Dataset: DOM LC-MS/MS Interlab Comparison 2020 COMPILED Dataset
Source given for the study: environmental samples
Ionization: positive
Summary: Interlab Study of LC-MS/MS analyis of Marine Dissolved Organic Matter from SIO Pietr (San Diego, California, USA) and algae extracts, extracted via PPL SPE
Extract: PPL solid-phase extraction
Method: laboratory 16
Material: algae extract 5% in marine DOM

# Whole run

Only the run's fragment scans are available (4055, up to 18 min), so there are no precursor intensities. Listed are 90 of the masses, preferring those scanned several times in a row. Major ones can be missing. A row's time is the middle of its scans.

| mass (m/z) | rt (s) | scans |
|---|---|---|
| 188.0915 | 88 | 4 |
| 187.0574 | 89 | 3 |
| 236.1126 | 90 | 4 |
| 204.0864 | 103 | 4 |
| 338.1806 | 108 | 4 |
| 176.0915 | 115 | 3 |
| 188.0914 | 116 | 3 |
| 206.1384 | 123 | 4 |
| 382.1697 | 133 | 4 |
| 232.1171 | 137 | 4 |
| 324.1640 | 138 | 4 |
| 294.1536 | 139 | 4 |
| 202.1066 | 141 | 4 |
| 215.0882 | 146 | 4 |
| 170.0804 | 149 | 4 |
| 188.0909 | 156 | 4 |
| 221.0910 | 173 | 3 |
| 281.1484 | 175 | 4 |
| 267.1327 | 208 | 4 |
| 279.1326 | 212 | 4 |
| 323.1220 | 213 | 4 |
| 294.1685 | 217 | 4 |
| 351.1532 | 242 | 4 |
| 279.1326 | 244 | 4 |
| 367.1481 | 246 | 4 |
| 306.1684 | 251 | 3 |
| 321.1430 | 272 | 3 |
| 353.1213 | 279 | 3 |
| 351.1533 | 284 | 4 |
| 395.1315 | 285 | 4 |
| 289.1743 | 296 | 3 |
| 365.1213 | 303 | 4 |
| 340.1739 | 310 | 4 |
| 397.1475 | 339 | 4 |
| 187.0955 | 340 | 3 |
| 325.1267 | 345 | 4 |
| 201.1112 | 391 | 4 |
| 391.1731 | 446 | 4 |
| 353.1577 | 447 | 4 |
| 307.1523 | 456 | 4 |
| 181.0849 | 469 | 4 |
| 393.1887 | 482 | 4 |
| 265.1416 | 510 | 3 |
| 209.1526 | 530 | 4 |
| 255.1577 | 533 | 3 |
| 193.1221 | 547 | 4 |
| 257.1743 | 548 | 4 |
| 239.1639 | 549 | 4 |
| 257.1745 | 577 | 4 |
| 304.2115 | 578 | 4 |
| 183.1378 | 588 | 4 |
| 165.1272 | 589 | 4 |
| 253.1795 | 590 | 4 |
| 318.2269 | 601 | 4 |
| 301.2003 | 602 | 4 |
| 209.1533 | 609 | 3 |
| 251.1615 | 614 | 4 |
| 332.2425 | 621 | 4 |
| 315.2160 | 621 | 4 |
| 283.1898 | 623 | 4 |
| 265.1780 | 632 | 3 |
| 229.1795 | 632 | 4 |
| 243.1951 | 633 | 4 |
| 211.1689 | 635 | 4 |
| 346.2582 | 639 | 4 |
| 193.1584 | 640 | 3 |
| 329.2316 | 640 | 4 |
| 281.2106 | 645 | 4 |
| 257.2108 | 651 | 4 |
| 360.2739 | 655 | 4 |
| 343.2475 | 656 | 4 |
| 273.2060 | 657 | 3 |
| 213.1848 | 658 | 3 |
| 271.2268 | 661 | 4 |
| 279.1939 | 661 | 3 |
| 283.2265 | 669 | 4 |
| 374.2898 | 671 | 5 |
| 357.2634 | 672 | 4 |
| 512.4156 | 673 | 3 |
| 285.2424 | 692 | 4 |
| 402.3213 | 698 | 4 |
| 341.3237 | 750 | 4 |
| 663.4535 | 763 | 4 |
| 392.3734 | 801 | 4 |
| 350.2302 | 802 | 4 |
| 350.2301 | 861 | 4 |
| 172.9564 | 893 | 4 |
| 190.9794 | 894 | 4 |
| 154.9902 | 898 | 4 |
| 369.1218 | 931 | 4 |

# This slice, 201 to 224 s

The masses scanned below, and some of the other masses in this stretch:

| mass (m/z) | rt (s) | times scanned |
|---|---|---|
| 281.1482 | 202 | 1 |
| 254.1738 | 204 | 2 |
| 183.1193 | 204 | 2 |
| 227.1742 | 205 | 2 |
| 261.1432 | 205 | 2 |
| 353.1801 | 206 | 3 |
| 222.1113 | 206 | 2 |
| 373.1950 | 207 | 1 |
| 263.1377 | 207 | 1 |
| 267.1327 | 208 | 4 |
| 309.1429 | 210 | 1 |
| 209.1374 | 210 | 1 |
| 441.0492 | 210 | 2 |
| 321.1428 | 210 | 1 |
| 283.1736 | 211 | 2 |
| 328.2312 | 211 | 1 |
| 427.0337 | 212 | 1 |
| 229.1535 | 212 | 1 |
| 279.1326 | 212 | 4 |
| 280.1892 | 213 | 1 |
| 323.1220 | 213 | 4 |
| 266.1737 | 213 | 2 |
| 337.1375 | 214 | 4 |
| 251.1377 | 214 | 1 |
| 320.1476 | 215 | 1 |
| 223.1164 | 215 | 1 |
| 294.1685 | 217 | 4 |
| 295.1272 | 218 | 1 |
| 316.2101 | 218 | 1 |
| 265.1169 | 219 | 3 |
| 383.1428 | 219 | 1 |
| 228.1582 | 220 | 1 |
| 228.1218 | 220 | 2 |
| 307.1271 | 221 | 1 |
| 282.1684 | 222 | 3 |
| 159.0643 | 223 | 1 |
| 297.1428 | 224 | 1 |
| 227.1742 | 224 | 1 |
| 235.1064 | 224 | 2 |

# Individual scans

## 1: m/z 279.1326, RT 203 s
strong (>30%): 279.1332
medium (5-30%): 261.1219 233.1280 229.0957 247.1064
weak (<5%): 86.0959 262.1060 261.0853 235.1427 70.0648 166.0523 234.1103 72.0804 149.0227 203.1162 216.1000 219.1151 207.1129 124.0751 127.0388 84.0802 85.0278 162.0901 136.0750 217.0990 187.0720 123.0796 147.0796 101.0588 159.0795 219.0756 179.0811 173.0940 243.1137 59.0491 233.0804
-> Ion formula C14H19N2O4+; adduct and structure open. Confidence 0.91.
Peaks: m/z 59.0491 C3H7O+; m/z 70.0648 C4H8N+; m/z 72.0804 C4H10N+; m/z 84.0802 C5H10N+; m/z 85.0278 C4H5O2+; m/z 86.0959 C5H12N+; m/z 101.0588 C5H9O2+; m/z 123.0796 C8H11O+; m/z 124.0751 C7H10NO+; m/z 127.0388 C6H7O3+; m/z 136.0750 C8H10NO+; m/z 147.0796 C10H11O+; m/z 149.0227 C8H5O3+; m/z 159.0795 C11H11O+; m/z 162.0901 C10H12NO+; m/z 166.0523 C11H6N2+•; m/z 179.0811 C9H11N2O2+; m/z 187.0720 C7H11N2O4+; m/z 203.1162 C12H15N2O+; m/z 207.1129 C11H15N2O2+; m/z 216.1000 C13H14NO2+; m/z 219.0756 C11H11N2O3+; m/z 229.0957 C13H13N2O2+; m/z 233.0804 C13H13O4+; m/z 233.1280 C13H17N2O2+; m/z 234.1103 C13H16NO3+; m/z 235.1427 C13H19N2O2+; m/z 243.1137 C14H15N2O2+; m/z 247.1064 C13H15N2O3+; m/z 261.1219 C14H17N2O3+; m/z 262.1060 C14H16NO4+; m/z 279.1332 precursor

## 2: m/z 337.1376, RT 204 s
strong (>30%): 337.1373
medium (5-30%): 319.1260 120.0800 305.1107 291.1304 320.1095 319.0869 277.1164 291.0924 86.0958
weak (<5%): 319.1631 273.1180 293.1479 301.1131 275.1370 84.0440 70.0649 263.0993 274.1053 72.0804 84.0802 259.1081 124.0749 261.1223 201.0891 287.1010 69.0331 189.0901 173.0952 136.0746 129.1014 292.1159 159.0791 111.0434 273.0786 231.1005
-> Ion formula C16H21N2O6+; adduct and structure open. Confidence 0.99.
Peaks: m/z 69.0331 C4H5O+; m/z 70.0649 C4H8N+; m/z 72.0804 C4H10N+; m/z 84.0440 C4H6NO+; m/z 84.0802 C5H10N+; m/z 86.0958 C5H12N+; m/z 111.0434 C6H7O2+; m/z 120.0800 C8H10N+; m/z 124.0749 C7H10NO+; m/z 129.1014 C6H13N2O+; m/z 136.0746 C8H10NO+; m/z 159.0791 C11H11O+; m/z 173.0952 C12H13O+; m/z 189.0901 C12H13O2+; m/z 201.0891 C13H13O2+; m/z 231.1005 C14H15O3+; m/z 259.1081 C14H15N2O3+; m/z 261.1223 C14H17N2O3+; m/z 274.1053 C15H16NO4+; m/z 275.1370 C15H19N2O3+; m/z 277.1164 C14H17N2O4+; m/z 287.1010 C15H15N2O4+; m/z 292.1159 C15H18NO5+; m/z 293.1479 C15H21N2O4+; m/z 305.1107 C15H17N2O5+; m/z 319.1260 C16H19N2O5+; m/z 337.1373 precursor

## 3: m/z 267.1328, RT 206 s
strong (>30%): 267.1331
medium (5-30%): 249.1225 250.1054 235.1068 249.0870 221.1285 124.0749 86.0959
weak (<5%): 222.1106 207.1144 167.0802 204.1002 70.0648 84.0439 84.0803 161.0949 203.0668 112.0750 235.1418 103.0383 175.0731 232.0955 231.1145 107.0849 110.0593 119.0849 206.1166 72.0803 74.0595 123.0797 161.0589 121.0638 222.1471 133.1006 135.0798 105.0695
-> Ion formula C13H19N2O4+; adduct and structure open. Confidence 0.91.
Peaks: m/z 70.0648 C4H8N+; m/z 72.0803 C4H10N+; m/z 74.0595 C3H8NO+; m/z 84.0439 C4H6NO+; m/z 84.0803 C5H10N+; m/z 86.0959 C5H12N+; m/z 103.0383 C4H7O3+; m/z 105.0695 C8H9+; m/z 107.0849 C8H11+; m/z 110.0593 C6H8NO+; m/z 112.0750 C6H10NO+; m/z 119.0849 C9H11+; m/z 121.0638 C8H9O+; m/z 123.0797 C8H11O+; m/z 124.0749 C7H10NO+; m/z 133.1006 C10H13+; m/z 135.0798 C9H11O+; m/z 161.0589 C10H9O2+; m/z 161.0949 C11H13O+; m/z 167.0802 C8H11N2O2+; m/z 204.1002 C12H14NO2+; m/z 206.1166 C12H16NO2+; m/z 221.1285 C12H17N2O2+; m/z 222.1106 C12H16NO3+; m/z 232.0955 C13H14NO3+; m/z 235.1068 C12H15N2O3+; m/z 249.1225 C13H17N2O3+; m/z 250.1054 C13H16NO4+; m/z 267.1331 precursor

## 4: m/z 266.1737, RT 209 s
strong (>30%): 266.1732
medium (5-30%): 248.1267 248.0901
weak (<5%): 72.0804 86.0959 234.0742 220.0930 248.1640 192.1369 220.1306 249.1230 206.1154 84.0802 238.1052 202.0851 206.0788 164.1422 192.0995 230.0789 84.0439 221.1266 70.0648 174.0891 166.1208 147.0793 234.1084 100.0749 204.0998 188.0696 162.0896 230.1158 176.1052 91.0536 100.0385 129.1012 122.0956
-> Ion C15H24NO3+, likely [M+H]+ of C15H23NO3; structure open.

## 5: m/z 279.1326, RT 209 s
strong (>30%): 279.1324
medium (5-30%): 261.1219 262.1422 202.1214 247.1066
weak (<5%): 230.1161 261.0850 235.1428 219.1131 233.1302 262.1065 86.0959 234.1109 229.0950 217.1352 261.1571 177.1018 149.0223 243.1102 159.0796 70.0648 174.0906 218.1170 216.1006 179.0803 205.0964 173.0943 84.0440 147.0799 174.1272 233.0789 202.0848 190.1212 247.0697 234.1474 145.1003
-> Ion formula C14H19N2O4+; adduct and structure open. Confidence 0.90.
Peaks: m/z 70.0648 C4H8N+; m/z 84.0440 C4H6NO+; m/z 86.0959 C5H12N+; m/z 145.1003 C11H13+; m/z 147.0799 C10H11O+; m/z 149.0223 C8H5O3+; m/z 159.0796 C11H11O+; m/z 174.0906 C11H12NO+; m/z 174.1272 C12H16N+; m/z 177.1018 C10H13N2O+; m/z 179.0803 C9H11N2O2+; m/z 190.1212 C12H16NO+; m/z 202.0848 C12H12NO2+; m/z 202.1214 C13H16NO+; m/z 205.0964 C11H13N2O2+; m/z 216.1006 C13H14NO2+; m/z 218.1170 C13H16NO2+; m/z 219.1131 C12H15N2O2+; m/z 229.0950 C13H13N2O2+; m/z 233.0789 C13H13O4+; m/z 234.1109 C13H16NO3+; m/z 235.1428 C13H19N2O2+; m/z 247.1066 C13H15N2O3+; m/z 261.1219 C14H17N2O3+; m/z 262.1065 C14H16NO4+; m/z 279.1324 precursor

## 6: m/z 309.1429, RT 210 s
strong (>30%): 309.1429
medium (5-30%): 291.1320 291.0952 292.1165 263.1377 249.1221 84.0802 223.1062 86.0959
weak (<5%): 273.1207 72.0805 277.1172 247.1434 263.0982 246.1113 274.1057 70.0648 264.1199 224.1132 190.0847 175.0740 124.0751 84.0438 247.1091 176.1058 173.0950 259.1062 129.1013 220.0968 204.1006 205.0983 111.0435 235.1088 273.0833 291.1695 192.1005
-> Ion formula C15H21N2O5+; adduct and structure open. Confidence 0.99.
Peaks: m/z 70.0648 C4H8N+; m/z 72.0805 C4H10N+; m/z 84.0438 C4H6NO+; m/z 84.0802 C5H10N+; m/z 86.0959 C5H12N+; m/z 111.0435 C6H7O2+; m/z 124.0751 C7H10NO+; m/z 129.1013 C6H13N2O+; m/z 173.0950 C12H13O+; m/z 175.0740 C11H11O2+; m/z 176.1058 C11H14NO+; m/z 190.0847 C11H12NO2+; m/z 192.1005 C11H14NO2+; m/z 204.1006 C12H14NO2+; m/z 220.0968 C12H14NO3+; m/z 223.1062 C11H15N2O3+; m/z 246.1113 C14H16NO3+; m/z 247.1434 C14H19N2O2+; m/z 249.1221 C13H17N2O3+; m/z 259.1062 C14H15N2O3+; m/z 263.1377 C14H19N2O3+; m/z 274.1057 C15H16NO4+; m/z 277.1172 C14H17N2O4+; m/z 291.1320 C15H19N2O4+; m/z 292.1165 C15H18NO5+; m/z 309.1429 precursor

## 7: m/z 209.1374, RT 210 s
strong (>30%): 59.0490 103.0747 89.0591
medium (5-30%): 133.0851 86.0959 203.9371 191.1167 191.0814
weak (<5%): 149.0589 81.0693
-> [M+H]+ of C9H20O5, probably COCCOCCOCCOCCO. Confidence 0.81. Likely class: Organooxygen compounds.
Candidates for C9H20O5 [M+H]+, with the chance of each: COCCOCCOCCOCCO (81%); none of these (19%)
Peaks: m/z 59.0490 C3H7O+; m/z 81.0693 C6H9+; m/z 89.0591 C4H9O2+; m/z 103.0747 C5H11O2+ (piece *CCOCCOC); m/z 133.0851 C6H13O3+

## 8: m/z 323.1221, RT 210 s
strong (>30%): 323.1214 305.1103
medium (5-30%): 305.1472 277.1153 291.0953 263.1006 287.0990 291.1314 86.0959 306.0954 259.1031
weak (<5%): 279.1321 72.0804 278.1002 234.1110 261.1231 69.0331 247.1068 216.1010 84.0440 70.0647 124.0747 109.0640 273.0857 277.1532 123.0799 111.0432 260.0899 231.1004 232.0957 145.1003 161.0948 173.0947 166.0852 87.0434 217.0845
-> Ion formula C15H19N2O6+; adduct and structure open. Confidence 0.99.
Peaks: m/z 69.0331 C4H5O+; m/z 70.0647 C4H8N+; m/z 72.0804 C4H10N+; m/z 84.0440 C4H6NO+; m/z 86.0959 C5H12N+; m/z 87.0434 C4H7O2+; m/z 109.0640 C7H9O+; m/z 111.0432 C6H7O2+; m/z 123.0799 C8H11O+; m/z 124.0747 C7H10NO+; m/z 145.1003 C11H13+; m/z 161.0948 C11H13O+; m/z 166.0852 C9H12NO2+; m/z 173.0947 C12H13O+; m/z 216.1010 C13H14NO2+; m/z 217.0845 C13H13O3+; m/z 231.1004 C14H15O3+; m/z 232.0957 C13H14NO3+; m/z 234.1110 C13H16NO3+; m/z 247.1068 C13H15N2O3+; m/z 259.1031 C11H17NO6+•; m/z 260.0899 C14H14NO4+; m/z 261.1231 C14H17N2O3+; m/z 263.1006 C13H15N2O4+; m/z 273.0857 C14H13N2O4+; m/z 278.1002 C14H16NO5+; m/z 279.1321 C14H19N2O4+; m/z 291.0953 C14H15N2O5+; m/z 305.1103 C15H17N2O5+; m/z 306.0954 C15H16NO6+; m/z 323.1214 precursor

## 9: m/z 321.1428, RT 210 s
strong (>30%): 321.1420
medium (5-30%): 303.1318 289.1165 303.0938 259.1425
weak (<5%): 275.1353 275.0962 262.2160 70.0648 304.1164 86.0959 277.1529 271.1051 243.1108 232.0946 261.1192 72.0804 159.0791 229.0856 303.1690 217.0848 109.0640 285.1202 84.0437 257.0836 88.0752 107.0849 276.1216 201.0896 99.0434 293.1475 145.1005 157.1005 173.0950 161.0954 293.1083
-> Ion formula C16H21N2O5+; adduct and structure open. Confidence 1.00.
Peaks: m/z 70.0648 C4H8N+; m/z 72.0804 C4H10N+; m/z 84.0437 C4H6NO+; m/z 86.0959 C5H12N+; m/z 88.0752 C4H10NO+; m/z 99.0434 C5H7O2+; m/z 107.0849 C8H11+; m/z 109.0640 C7H9O+; m/z 145.1005 C11H13+; m/z 157.1005 C12H13+; m/z 159.0791 C11H11O+; m/z 161.0954 C11H13O+; m/z 173.0950 C12H13O+; m/z 201.0896 C13H13O2+; m/z 217.0848 C13H13O3+; m/z 229.0856 C14H13O3+; m/z 243.1108 C14H15N2O2+; m/z 259.1425 C15H19N2O2+; m/z 276.1216 C15H18NO4+; m/z 277.1529 C15H21N2O3+; m/z 289.1165 C15H17N2O4+; m/z 293.1475 C15H21N2O4+; m/z 303.1318 C16H19N2O4+; m/z 304.1164 C16H18NO5+; m/z 321.1420 precursor

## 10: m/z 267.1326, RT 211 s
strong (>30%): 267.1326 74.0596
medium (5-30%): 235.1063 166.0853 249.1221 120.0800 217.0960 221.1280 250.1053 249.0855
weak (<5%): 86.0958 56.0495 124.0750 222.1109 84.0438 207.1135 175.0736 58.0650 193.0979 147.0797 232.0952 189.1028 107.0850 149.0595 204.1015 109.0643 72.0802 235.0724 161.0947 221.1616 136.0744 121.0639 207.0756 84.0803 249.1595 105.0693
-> Ion formula C13H19N2O4+; adduct and structure open. Confidence 1.00.
Peaks: m/z 56.0495 C3H6N+; m/z 58.0650 C3H8N+; m/z 72.0802 C4H10N+; m/z 74.0596 C3H8NO+; m/z 84.0438 C4H6NO+; m/z 84.0803 C5H10N+; m/z 86.0958 C5H12N+; m/z 105.0693 C8H9+; m/z 107.0850 C8H11+; m/z 109.0643 C7H9O+; m/z 120.0800 C8H10N+; m/z 121.0639 C8H9O+; m/z 124.0750 C7H10NO+; m/z 136.0744 C8H10NO+; m/z 147.0797 C10H11O+; m/z 149.0595 C9H9O2+; m/z 161.0947 C11H13O+; m/z 166.0853 C9H12NO2+; m/z 189.1028 C11H13N2O+; m/z 193.0979 C10H13N2O2+; m/z 204.1015 C12H14NO2+; m/z 207.0756 C10H11N2O3+; m/z 207.1135 C11H15N2O2+; m/z 217.0960 C12H13N2O2+; m/z 221.1280 C12H17N2O2+; m/z 222.1109 C12H16NO3+; m/z 232.0952 C13H14NO3+; m/z 235.1063 C12H15N2O3+; m/z 249.1221 C13H17N2O3+; m/z 250.1053 C13H16NO4+; m/z 267.1326 precursor

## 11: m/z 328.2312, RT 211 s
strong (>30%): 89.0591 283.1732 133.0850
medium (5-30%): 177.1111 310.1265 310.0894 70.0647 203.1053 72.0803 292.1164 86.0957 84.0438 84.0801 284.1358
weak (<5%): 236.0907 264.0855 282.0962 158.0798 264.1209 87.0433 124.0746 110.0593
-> Ion formula probably C14H34NO7+. Confidence 0.58.
Candidates for C14H30O7 [M+NH4]+, with the chance of each: CCOCCOCCOCCOCCOCCOCCO (15%); CCC(O)COCCOCCOCCOCCOCCO (4%); none of these (81%)
Peaks: m/z 87.0433 C4H7O2+; m/z 89.0591 C4H9O2+; m/z 133.0850 C6H13O3+; m/z 158.0798 C7H12NO3+; m/z 177.1111 C8H17O4+; m/z 283.1732 C12H27O7+

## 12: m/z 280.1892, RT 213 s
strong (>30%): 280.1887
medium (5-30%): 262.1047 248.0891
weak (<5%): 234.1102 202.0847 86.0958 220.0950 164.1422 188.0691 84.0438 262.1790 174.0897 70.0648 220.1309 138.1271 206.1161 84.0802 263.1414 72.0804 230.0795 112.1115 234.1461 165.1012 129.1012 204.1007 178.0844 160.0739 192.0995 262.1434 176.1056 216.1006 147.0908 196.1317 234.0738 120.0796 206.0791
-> Likely calcium adduct ion: CaC10H30N3O3+. Confidence 0.55.

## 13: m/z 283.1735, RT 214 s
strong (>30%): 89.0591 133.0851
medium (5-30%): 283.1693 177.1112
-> C12H26O7, seen as [M+H]+. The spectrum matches Hexaethylene glycol, OCCOCCOCCOCCOCCOCCO (MSI level 2). Stereochemistry is not determined. (Organic oxygen compounds > Organooxygen compounds).
Peaks: m/z 89.0591 C4H9O2+ (piece *CCOCCO); m/z 133.0851 C6H13O3+ (piece *CCOCCOCCO); m/z 177.1112 C8H17O4+ (piece *CCOCCOCCOCCO)

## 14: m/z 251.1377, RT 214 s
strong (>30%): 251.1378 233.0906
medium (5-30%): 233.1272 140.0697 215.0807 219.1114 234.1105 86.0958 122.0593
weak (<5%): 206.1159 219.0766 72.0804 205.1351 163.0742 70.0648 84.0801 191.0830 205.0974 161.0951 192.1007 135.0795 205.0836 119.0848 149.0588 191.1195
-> Ion C13H19N2O3+, likely [M+H]+ of C13H18N2O3; structure open. Confidence 0.86.
Peaks: m/z 70.0648 C4H8N+; m/z 72.0804 C4H10N+; m/z 84.0801 C5H10N+; m/z 86.0958 C5H12N+; m/z 119.0848 C9H11+; m/z 122.0593 C7H8NO+; m/z 135.0795 C9H11O+; m/z 140.0697 C7H10NO2+; m/z 149.0588 C9H9O2+; m/z 161.0951 C11H13O+; m/z 163.0742 C10H11O2+; m/z 192.1007 C11H14NO2+; m/z 205.0974 C11H13N2O2+; m/z 206.1159 C12H16NO2+; m/z 219.1114 C12H15N2O2+; m/z 233.1272 C13H17N2O2+; m/z 234.1105 C13H16NO3+; m/z 251.1378 precursor

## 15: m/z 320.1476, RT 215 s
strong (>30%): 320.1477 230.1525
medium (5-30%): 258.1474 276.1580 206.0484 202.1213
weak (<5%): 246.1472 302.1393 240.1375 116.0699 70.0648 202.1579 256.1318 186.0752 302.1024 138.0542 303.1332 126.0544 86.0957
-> Ion C17H22NO5+, likely [M+H]+ of C17H21NO5; structure open. Confidence 0.84.
Peaks: m/z 70.0648 C4H8N+; m/z 86.0957 C5H12N+; m/z 116.0699 C5H10NO2+; m/z 126.0544 C6H8NO2+; m/z 138.0542 C7H8NO2+; m/z 186.0752 C8H12NO4+; m/z 202.1213 C13H16NO+; m/z 202.1579 C14H20N+; m/z 230.1525 C15H20NO+; m/z 240.1375 C16H18NO+; m/z 246.1472 C15H20NO2+; m/z 256.1318 C16H18NO2+; m/z 258.1474 C16H20NO2+; m/z 276.1580 C16H22NO3+; m/z 302.1393 C17H20NO4+; m/z 320.1477 precursor

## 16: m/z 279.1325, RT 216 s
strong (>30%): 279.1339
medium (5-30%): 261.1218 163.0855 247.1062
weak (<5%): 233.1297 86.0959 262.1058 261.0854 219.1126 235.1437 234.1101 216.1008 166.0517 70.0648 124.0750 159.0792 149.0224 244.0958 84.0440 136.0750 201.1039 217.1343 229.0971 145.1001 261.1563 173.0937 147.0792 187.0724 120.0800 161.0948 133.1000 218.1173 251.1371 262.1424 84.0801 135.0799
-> Ion formula C14H19N2O4+; adduct and structure open. Confidence 0.95.
Peaks: m/z 70.0648 C4H8N+; m/z 84.0440 C4H6NO+; m/z 84.0801 C5H10N+; m/z 86.0959 C5H12N+; m/z 120.0800 C8H10N+; m/z 124.0750 C7H10NO+; m/z 133.1000 C10H13+; m/z 135.0799 C9H11O+; m/z 136.0750 C8H10NO+; m/z 145.1001 C11H13+; m/z 147.0792 C10H11O+; m/z 149.0224 C8H5O3+; m/z 159.0792 C11H11O+; m/z 161.0948 C11H13O+; m/z 163.0855 C9H11N2O+; m/z 166.0517 C11H6N2+•; m/z 216.1008 C13H14NO2+; m/z 217.1343 C13H17N2O+; m/z 218.1173 C13H16NO2+; m/z 219.1126 C12H15N2O2+; m/z 229.0971 C13H13N2O2+; m/z 235.1437 C13H19N2O2+; m/z 244.0958 C14H14NO3+; m/z 247.1062 C13H15N2O3+; m/z 251.1371 C13H19N2O3+; m/z 261.1218 C14H17N2O3+; m/z 262.1058 C14H16NO4+; m/z 279.1339 precursor

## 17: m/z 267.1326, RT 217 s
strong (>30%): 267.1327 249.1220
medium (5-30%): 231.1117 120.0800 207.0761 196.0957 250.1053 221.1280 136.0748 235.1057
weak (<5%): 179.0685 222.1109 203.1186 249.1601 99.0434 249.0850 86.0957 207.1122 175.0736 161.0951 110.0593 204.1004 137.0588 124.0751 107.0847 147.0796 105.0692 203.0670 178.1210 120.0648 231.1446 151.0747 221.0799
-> Ion C13H19N2O4+, likely [M+H]+ of C13H18N2O4; structure open. Confidence 0.71.
Candidates for C13H18N2O4 [M+H]+, with the chance of each: jenamidine B, CC(=CC(C)O)C1=CC(=O)N2CCCC(=O)C2(O)N1 (8%); 2-(4-aminobutanoylamino)-3-(4-hydroxyphenyl)propanoic acid, NCCCC(=O)NC(Cc1ccc(O)cc1)C(=O)O (6%); none of these (86%)
Peaks: m/z 86.0957 C5H12N+; m/z 99.0434 C5H7O2+; m/z 105.0692 C8H9+; m/z 107.0847 C8H11+; m/z 110.0593 C6H8NO+; m/z 120.0648 C4H10NO3+; m/z 120.0800 C8H10N+; m/z 124.0751 C7H10NO+; m/z 136.0748 C8H10NO+; m/z 137.0588 C8H9O2+; m/z 147.0796 C10H11O+; m/z 151.0747 C9H11O2+; m/z 161.0951 C11H13O+; m/z 178.1210 C11H16NO+; m/z 196.0957 C10H14NO3+; m/z 203.1186 C12H15N2O+; m/z 204.1004 C12H14NO2+; m/z 207.0761 C10H11N2O3+; m/z 207.1122 C11H15N2O2+; m/z 221.0799 C12H13O4+; m/z 221.1280 C12H17N2O2+; m/z 222.1109 C12H16NO3+; m/z 231.1117 C13H15N2O2+; m/z 235.1057 C12H15N2O3+; m/z 249.1220 C13H17N2O3+; m/z 250.1053 C13H16NO4+; m/z 267.1327 precursor

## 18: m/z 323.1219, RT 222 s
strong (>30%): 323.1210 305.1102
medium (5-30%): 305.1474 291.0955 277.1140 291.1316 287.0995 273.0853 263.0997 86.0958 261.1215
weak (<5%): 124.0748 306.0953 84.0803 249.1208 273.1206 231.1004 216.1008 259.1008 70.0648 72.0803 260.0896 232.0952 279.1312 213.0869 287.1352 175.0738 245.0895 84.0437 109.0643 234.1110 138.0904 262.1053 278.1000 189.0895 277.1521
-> Ion formula C15H19N2O6+; adduct and structure open.

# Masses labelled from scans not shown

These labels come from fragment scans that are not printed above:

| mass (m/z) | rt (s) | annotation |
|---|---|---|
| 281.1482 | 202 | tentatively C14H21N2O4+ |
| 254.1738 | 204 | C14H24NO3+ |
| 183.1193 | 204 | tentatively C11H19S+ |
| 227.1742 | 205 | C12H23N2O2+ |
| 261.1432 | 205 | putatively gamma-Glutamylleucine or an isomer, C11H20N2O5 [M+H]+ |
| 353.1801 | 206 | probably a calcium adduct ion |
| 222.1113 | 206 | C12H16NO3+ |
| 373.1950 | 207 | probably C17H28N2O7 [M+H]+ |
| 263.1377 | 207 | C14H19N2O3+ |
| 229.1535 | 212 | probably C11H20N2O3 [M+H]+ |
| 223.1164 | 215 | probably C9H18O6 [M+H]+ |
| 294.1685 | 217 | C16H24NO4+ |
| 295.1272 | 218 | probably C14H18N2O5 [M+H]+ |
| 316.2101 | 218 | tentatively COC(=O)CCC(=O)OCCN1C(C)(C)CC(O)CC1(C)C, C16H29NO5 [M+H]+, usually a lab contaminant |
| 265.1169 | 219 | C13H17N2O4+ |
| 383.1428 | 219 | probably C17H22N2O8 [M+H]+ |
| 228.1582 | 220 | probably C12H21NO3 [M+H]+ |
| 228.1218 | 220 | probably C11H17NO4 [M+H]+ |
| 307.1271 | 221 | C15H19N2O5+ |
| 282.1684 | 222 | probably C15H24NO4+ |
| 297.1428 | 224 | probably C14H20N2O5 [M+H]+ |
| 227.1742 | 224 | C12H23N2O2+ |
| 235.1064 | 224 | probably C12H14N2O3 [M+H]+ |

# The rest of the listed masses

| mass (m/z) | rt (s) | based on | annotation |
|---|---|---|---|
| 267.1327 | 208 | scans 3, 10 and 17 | probably C13H18N2O4 [M+H]+ |
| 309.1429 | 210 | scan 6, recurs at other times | C15H21N2O5+ (perhaps background, or a peak's tail) |
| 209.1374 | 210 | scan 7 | likely COCCOCCOCCOCCO, C9H20O5 [M+H]+, usually a lab contaminant |
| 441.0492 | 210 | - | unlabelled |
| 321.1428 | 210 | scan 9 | C16H21N2O5+ |
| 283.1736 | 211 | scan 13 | putatively Hexaethylene glycol, C12H26O7 [M+H]+, usually a lab contaminant |
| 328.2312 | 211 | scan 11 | tentatively C14H34NO7+ |
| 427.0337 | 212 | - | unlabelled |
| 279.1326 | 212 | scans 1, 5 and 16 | C14H19N2O4+ |
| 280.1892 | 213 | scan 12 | probably a calcium adduct ion |
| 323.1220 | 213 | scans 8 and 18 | C15H19N2O6+ |
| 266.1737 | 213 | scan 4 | probably C15H23NO3 [M+H]+ |
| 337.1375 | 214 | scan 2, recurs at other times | C16H21N2O6+ (perhaps background, or a peak's tail) |
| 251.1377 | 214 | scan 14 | probably C13H18N2O3 [M+H]+ |
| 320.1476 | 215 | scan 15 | probably C17H21NO5 [M+H]+ |
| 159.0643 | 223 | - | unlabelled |